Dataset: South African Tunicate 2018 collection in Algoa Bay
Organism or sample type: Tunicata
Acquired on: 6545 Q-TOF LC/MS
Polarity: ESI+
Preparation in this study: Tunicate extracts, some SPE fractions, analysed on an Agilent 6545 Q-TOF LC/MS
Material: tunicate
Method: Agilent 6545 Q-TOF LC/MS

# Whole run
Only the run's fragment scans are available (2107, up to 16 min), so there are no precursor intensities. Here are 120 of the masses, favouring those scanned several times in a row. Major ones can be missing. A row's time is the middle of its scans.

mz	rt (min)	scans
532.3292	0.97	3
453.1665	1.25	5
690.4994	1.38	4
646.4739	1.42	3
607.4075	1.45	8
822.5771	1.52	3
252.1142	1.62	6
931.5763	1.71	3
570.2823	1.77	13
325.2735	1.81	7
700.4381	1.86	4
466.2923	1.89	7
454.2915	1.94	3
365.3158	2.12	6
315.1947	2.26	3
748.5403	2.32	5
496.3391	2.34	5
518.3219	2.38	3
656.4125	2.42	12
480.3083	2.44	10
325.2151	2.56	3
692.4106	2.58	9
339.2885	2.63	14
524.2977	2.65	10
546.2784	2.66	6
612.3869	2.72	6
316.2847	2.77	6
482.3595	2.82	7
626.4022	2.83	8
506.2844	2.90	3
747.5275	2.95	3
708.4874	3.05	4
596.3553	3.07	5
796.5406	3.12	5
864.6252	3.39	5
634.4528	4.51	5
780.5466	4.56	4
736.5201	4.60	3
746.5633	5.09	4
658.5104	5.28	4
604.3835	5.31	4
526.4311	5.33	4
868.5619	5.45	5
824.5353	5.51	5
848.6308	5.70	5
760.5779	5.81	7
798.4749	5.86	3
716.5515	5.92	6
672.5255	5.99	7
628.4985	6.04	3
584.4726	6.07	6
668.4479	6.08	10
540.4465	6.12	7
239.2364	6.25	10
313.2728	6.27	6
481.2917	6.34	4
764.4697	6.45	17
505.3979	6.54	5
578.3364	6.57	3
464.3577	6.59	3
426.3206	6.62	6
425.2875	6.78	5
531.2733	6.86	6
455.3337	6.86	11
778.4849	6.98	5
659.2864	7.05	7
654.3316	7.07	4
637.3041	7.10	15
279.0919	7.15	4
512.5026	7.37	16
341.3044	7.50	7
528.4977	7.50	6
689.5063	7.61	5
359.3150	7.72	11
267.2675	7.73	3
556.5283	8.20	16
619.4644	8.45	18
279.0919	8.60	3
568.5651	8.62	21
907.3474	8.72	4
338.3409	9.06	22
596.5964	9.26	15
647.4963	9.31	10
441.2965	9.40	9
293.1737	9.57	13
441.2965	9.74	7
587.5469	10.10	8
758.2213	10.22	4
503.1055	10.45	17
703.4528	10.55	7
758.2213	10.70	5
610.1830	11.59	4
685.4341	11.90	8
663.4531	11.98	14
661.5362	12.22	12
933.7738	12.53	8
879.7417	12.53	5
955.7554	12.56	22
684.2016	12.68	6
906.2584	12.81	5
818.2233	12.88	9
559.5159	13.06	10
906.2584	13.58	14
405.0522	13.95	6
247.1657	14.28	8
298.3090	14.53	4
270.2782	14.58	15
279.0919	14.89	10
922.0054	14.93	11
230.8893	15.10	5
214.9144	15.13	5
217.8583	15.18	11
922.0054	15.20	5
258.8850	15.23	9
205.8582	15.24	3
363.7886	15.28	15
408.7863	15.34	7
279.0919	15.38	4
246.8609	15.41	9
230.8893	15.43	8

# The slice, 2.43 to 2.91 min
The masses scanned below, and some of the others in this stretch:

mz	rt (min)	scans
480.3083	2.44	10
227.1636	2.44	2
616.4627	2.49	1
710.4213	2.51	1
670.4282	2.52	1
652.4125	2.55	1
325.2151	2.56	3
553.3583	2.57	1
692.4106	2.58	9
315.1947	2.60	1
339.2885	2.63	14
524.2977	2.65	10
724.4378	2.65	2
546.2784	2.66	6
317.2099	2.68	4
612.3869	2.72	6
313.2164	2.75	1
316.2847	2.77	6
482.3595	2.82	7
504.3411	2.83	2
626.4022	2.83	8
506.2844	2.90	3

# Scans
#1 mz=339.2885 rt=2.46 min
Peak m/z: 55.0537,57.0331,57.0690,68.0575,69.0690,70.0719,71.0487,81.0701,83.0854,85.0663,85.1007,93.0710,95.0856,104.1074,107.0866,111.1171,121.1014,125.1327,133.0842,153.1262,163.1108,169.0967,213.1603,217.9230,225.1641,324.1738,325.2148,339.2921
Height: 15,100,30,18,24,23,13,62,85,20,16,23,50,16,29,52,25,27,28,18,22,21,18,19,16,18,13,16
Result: Composition C21H39O3+; not identified further. May be an in-source fragment. Estimated probability 1.00.
Peak formulas, by exact mass:
m/z 55.0537 C4H7+
m/z 57.0331 C3H5O+
m/z 57.0690 C4H9+
m/z 69.0690 C5H9+
m/z 71.0487 C4H7O+
m/z 81.0701 C6H9+
m/z 83.0854 C6H11+
m/z 85.1007 C6H13+
m/z 95.0856 C7H11+
m/z 111.1171 C8H15+
m/z 121.1014 C9H13+
m/z 125.1327 C9H17+
m/z 163.1108 C11H15O+
m/z 339.2921 precursor

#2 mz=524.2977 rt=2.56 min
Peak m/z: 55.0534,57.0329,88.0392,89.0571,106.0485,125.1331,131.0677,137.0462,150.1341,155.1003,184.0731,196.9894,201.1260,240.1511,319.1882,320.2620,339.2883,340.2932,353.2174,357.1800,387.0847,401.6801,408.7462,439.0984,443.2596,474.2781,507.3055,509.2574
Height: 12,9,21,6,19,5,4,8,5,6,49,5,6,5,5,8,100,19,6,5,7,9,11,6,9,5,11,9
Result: Probably LPS 18:1, C24H46NO9P, as [M+H]+. Estimated probability 0.75.
Peak formulas, by exact mass:
m/z 55.0534 C4H7+
m/z 57.0329 C3H5O+
m/z 88.0392 C3H6NO2+
m/z 125.1331 C9H17+
m/z 339.2883 C21H39O3+

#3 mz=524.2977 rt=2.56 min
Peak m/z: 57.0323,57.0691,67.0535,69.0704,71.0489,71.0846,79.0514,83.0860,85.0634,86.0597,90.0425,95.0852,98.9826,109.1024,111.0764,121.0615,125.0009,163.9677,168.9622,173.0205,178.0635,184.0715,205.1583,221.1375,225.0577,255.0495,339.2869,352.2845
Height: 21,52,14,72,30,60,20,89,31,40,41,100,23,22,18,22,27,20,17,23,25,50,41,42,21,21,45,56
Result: Ion C24H47NO9P+, likely [M+H]+ of C24H46NO9P; structure open. Estimated probability 0.77. Likely class: Glycerophospholipids. A better scan would help confirm this.
Peak formulas, by exact mass:
m/z 57.0691 C4H9+
m/z 67.0535 C5H7+
m/z 69.0704 C5H9+
m/z 71.0489 C4H7O+
m/z 71.0846 C5H11+
m/z 83.0860 C6H11+
m/z 86.0597 C4H8NO+
m/z 95.0852 C7H11+
m/z 173.0205 C3H10O6P+
m/z 178.0635 C6H13NO3P+
m/z 205.1583 C14H21O+
m/z 221.1375 C10H21O5+
m/z 352.2845 C21H38NO3+

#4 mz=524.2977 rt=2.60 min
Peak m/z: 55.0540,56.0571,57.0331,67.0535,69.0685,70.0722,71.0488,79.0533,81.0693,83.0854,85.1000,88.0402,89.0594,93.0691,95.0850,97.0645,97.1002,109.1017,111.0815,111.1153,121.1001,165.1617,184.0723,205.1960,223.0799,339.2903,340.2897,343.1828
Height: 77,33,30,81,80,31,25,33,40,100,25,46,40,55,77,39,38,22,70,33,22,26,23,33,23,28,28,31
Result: Ion C24H47NO9P+, likely [M+H]+ of C24H46NO9P; structure open. A better scan would help confirm this. Estimated probability 0.78.
Peak formulas, by exact mass:
m/z 55.0540 C4H7+
m/z 57.0331 C3H5O+
m/z 67.0535 C5H7+
m/z 71.0488 C4H7O+
m/z 79.0533 C6H7+
m/z 81.0693 C6H9+
m/z 83.0854 C6H11+
m/z 88.0402 C3H6NO2+
m/z 89.0594 C4H9O2+
m/z 93.0691 C7H9+
m/z 95.0850 C7H11+
m/z 97.0645 C6H9O+
m/z 97.1002 C7H13+
m/z 109.1017 C8H13+
m/z 121.1001 C9H13+
m/z 205.1960 C15H25+
m/z 339.2903 C21H39O3+

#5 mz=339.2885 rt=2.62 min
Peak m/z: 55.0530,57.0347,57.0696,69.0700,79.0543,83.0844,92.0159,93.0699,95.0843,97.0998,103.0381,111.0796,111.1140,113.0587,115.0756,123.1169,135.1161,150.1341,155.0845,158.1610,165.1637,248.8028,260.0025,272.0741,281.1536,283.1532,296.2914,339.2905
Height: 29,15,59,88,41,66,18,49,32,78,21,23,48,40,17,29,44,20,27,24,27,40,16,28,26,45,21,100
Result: Composition C21H39O3+; not identified further.

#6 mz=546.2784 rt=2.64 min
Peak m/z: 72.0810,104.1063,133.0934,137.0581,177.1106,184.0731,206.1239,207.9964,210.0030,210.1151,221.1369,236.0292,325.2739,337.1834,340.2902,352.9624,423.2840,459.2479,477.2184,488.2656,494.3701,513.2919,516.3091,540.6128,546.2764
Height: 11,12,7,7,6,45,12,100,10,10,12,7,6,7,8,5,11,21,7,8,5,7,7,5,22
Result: Comes out with scan 2, and the two masses fit one molecule, C24H46NO9P, as [M+H]+ there and [M+Na]+ here. The ion is then C24H46NNaO9P+.

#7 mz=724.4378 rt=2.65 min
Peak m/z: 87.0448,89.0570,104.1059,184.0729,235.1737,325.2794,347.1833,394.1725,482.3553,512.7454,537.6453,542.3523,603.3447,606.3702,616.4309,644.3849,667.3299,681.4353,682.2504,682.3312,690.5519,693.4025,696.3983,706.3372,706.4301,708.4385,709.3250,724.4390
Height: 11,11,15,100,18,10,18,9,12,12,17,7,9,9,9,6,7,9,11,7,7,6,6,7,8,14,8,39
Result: C39H59FN7O3S+ fits the precursor's mass; [M+H]+ of C39H58FN7O3S. Structure not assigned.
Peak formulas, by exact mass:
m/z 87.0448 C4H7O2+
m/z 235.1737 C12H27O2S+
m/z 681.4353 C38H58FN6O2S+
m/z 706.4301 C39H57FN7O2S+
m/z 724.4390 precursor

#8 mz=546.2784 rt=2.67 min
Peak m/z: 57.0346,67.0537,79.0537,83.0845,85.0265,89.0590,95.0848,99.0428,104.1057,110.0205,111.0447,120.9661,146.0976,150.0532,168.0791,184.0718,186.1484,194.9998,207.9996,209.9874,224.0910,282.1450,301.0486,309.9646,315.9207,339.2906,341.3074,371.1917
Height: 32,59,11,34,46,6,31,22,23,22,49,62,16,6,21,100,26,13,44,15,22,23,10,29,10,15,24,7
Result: Appears at about the same time as scan 2, and together they fit one molecule, C24H46NO9P, as [M+H]+ there and [M+Na]+ here. So this ion is probably C24H46NNaO9P+.
Peak formulas, by exact mass:
m/z 67.0537 C5H7+
m/z 79.0537 C6H7+
m/z 85.0265 C2H6NaO2+
m/z 89.0590 C4H9O2+
m/z 95.0848 C7H11+
m/z 110.0205 C3H5NNaO2+
m/z 111.0447 C6H7O2+
m/z 150.0532 C6H9NNaO2+
m/z 186.1484 C10H20NO2+
m/z 224.0910 C11H14NO4+
m/z 339.2906 C21H39O3+

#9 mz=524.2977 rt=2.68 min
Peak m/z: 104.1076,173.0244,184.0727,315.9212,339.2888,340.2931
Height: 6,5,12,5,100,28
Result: Ion C24H47NO9P+, likely [M+H]+ of C24H46NO9P; structure open. Estimated probability 0.95. Likely class: Glycerophospholipids.
Peak formulas, by exact mass:
m/z 104.1076 C5H14NO+
m/z 339.2888 C21H39O3+

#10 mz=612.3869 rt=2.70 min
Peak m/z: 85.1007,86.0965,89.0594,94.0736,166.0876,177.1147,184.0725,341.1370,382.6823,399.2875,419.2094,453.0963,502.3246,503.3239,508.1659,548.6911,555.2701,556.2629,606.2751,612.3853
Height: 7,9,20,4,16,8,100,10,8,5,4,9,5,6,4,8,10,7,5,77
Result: Best ion formula, uncertain: C29H59NO10P+. A better scan would help confirm this. Estimated probability 0.73.
Peak formulas, by exact mass:
m/z 85.1007 C6H13+
m/z 86.0965 C5H12N+
m/z 89.0594 C4H9O2+
m/z 341.1370 C13H26O8P+
m/z 612.3853 precursor

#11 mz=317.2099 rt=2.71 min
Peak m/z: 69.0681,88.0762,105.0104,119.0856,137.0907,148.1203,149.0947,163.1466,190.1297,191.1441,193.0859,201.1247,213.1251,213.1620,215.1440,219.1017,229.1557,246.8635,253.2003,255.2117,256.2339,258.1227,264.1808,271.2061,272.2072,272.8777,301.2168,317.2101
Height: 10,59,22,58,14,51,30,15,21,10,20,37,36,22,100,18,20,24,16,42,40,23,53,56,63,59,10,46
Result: Best ion formula, uncertain: C20H29O3+. Much of the strong signal is not assigned to this ion.

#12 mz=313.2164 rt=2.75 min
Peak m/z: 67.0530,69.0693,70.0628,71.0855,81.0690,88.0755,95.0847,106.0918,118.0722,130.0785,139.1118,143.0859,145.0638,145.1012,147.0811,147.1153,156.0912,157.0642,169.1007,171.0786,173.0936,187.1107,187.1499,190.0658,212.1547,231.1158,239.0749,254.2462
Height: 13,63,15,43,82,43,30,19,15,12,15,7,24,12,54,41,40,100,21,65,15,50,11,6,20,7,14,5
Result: Ion C21H29O2+, likely [M+H]+ of C21H28O2; structure open. Estimated probability 0.71.
Chance of each structure for C21H28O2 [M+H]+:
C=Cc1cc2c(cc1OC)C1CCC3(C)C(O)CCC3C1CC2, p=0.06
C=CCc1cc2c(cc1O)CCC1C2CCC2(C)C(O)CCC12, p=0.06
other, p=0.88
Peak formulas, by exact mass:
m/z 69.0693 C5H9+
m/z 71.0855 C5H11+
m/z 81.0690 C6H9+
m/z 95.0847 C7H11+
m/z 130.0785 C10H10+•
m/z 139.1118 C9H15O+
m/z 143.0859 C11H11+
m/z 145.0638 C10H9O+
m/z 145.1012 C11H13+
m/z 147.0811 C10H11O+
m/z 157.0642 C11H9O+
m/z 169.1007 C13H13+
m/z 187.1107 C13H15O+
m/z 212.1547 C16H20+•

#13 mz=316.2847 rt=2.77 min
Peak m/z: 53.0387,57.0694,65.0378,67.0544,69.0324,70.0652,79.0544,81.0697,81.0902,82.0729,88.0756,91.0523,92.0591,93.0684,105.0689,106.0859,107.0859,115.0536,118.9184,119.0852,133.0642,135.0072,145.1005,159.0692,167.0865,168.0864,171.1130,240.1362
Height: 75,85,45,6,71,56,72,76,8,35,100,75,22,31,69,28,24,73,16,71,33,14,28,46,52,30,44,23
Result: Composition C18H38NO3+; not identified further. Estimated probability 0.99.
Chance of each structure for C18H34O3 [M+NH4]+:
FA 18:1+1O, CCCCCCCCC1OC1CCCCCCCC(=O)O, p=0.07
other, p=0.93
Peak formulas, by exact mass:
m/z 53.0387 C4H5+
m/z 57.0694 C4H9+
m/z 65.0378 C5H5+
m/z 67.0544 C5H7+
m/z 70.0652 C4H8N+
m/z 79.0544 C6H7+
m/z 81.0697 C6H9+
m/z 88.0756 C4H10NO+
m/z 105.0689 C8H9+
m/z 106.0859 C4H12NO2+
m/z 107.0859 C8H11+
m/z 119.0852 C9H11+
m/z 145.1005 C11H13+

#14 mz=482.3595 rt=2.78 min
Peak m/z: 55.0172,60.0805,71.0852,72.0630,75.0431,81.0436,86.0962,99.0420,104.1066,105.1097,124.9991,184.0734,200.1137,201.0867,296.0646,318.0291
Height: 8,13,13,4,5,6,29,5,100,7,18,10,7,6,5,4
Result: C24H52NO6P, [M+H]+: LPC O-16:0 or an isomer (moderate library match).
Peak formulas, by exact mass:
m/z 60.0805 C3H10N+
m/z 71.0852 C5H11+
m/z 75.0431 C3H7O2+
m/z 86.0962 C5H12N+
m/z 104.1066 C5H14NO+
m/z 124.9991 C2H6O4P+

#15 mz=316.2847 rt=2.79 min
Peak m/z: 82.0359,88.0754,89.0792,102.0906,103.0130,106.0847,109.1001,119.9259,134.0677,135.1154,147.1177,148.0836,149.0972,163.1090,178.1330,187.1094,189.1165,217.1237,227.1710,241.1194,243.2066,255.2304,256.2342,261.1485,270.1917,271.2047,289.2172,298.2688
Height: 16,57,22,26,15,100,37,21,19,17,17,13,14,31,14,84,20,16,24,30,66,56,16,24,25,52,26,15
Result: Composition C18H38NO3+; not identified further. Much of the strong signal is not assigned to this ion.

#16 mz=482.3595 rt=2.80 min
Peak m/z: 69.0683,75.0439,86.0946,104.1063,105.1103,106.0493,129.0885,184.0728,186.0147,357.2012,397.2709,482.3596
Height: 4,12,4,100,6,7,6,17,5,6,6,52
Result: Level 3: C24H52NO6P | [M+H]+ | LPC O-16:0 or isomer. Could also be PC O-16:0.
Peak formulas, by exact mass:
m/z 75.0439 C3H7O2+
m/z 104.1063 C5H14NO+
m/z 482.3596 precursor

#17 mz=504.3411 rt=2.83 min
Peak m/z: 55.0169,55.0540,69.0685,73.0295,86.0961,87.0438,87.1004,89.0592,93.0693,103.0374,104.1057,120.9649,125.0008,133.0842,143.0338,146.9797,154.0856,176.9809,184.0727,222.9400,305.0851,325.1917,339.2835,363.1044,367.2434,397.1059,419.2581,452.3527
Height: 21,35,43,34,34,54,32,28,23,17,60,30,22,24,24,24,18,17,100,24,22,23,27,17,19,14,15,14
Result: Elutes with scan 14, and the two masses fit one molecule, C24H52NO6P, as [M+H]+ there and [M+Na]+ here. That would make the ion C24H52NNaO6P+.

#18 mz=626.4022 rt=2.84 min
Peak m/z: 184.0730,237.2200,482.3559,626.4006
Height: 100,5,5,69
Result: Ranked ion formulas (unconfirmed): C35H57NNaO7+ 0.09.

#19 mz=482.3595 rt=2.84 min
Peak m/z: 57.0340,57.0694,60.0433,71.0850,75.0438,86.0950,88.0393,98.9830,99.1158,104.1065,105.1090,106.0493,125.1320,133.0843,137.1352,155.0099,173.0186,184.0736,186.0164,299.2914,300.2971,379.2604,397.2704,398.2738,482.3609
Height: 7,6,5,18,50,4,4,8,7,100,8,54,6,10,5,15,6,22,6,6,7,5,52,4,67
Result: Probably LPC O-16:0, C24H52NO6P, as [M+H]+. A better scan would help confirm this. Estimated probability 0.85.
Peak formulas, by exact mass:
m/z 57.0340 C3H5O+
m/z 57.0694 C4H9+
m/z 71.0850 C5H11+
m/z 75.0438 C3H7O2+
m/z 88.0393 C3H6NO2+
m/z 99.1158 C7H15+
m/z 104.1065 C5H14NO+
m/z 106.0493 C3H8NO3+
m/z 125.1320 C9H17+
m/z 155.0099 C3H8O5P+
m/z 186.0164 C3H9NO6P+
m/z 379.2604 C19H40O5P+
m/z 397.2704 C19H42O6P+
m/z 482.3609 precursor

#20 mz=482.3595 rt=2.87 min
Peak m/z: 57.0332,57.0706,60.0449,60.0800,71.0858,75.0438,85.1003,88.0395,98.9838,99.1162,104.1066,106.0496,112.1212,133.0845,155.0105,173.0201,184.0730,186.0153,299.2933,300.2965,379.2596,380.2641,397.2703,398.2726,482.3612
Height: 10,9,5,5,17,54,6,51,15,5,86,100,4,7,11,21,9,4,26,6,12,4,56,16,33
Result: Probably LPC O-16:0, C24H52NO6P, as [M+H]+. A better scan would help confirm this. Estimated probability 0.81.
Peak formulas, by exact mass:
m/z 57.0332 C3H5O+
m/z 57.0706 C4H9+
m/z 60.0449 C2H6NO+
m/z 60.0800 C3H10N+
m/z 71.0858 C5H11+
m/z 75.0438 C3H7O2+
m/z 85.1003 C6H13+
m/z 88.0395 C3H6NO2+
m/z 98.9838 H4O4P+
m/z 99.1162 C7H15+
m/z 104.1066 C5H14NO+
m/z 106.0496 C3H8NO3+
m/z 155.0105 C3H8O5P+
m/z 173.0201 C3H10O6P+
m/z 186.0153 C3H9NO6P+
m/z 299.2933 C19H39O2+
m/z 379.2596 C19H40O5P+
m/z 397.2703 C19H42O6P+
m/z 482.3612 precursor

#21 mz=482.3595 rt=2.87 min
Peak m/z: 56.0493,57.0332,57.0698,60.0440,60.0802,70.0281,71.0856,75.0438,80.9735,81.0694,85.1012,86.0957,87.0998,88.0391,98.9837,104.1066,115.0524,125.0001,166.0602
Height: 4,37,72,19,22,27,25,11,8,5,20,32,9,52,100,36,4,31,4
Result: Probably LPC O-16:0, C24H52NO6P, as [M+H]+. A better scan would help confirm this. Estimated probability 0.76.
Peak formulas, by exact mass:
m/z 56.0493 C3H6N+
m/z 57.0332 C3H5O+
m/z 57.0698 C4H9+
m/z 60.0440 C2H6NO+
m/z 60.0802 C3H10N+
m/z 70.0281 C3H4NO+
m/z 71.0856 C5H11+
m/z 75.0438 C3H7O2+
m/z 80.9735 H2O3P+
m/z 81.0694 C6H9+
m/z 85.1012 C6H13+
m/z 86.0957 C5H12N+
m/z 88.0391 C3H6NO2+
m/z 98.9837 H4O4P+
m/z 104.1066 C5H14NO+
m/z 125.0001 C2H6O4P+

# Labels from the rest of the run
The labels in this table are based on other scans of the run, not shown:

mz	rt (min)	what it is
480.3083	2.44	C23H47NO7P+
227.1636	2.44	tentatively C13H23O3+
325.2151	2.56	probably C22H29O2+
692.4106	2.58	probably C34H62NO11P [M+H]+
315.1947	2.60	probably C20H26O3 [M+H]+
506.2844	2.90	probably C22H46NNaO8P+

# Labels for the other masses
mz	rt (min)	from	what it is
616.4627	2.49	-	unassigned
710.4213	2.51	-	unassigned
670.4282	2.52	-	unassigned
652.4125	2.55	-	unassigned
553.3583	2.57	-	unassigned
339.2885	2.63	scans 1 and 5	C21H39O3+
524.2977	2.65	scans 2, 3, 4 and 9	likely LPS 18:1, C24H46NO9P [M+H]+
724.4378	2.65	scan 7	probably C39H58FN7O3S [M+H]+
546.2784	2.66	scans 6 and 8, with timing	probably [M+Na]+ of the molecule that gives 524.2977 (likely LPS 18:1)
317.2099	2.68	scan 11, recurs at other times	tentatively C20H29O3+ (the spectrum may be mixed) (perhaps background, or a peak's tail)
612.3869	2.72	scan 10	tentatively C29H59NO10P+
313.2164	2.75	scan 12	probably C21H28O2 [M+H]+
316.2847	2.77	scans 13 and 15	C18H38NO3+
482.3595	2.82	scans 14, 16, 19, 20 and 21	likely LPC O-16:0, C24H52NO6P [M+H]+
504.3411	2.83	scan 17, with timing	probably [M+Na]+ of the molecule that gives 482.3595 (likely LPC O-16:0)
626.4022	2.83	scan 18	unassigned

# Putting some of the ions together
- At 2.65 min, 2 masses probably come from one molecule, likely LPS 18:1 (C24H46NO9P): 524.2977 [M+H]+ and 546.2784 [M+Na]+.
- At 2.82 min, 2 masses probably come from one molecule, likely LPC O-16:0 (C24H52NO6P): 482.3595 [M+H]+ and 504.3411 [M+Na]+.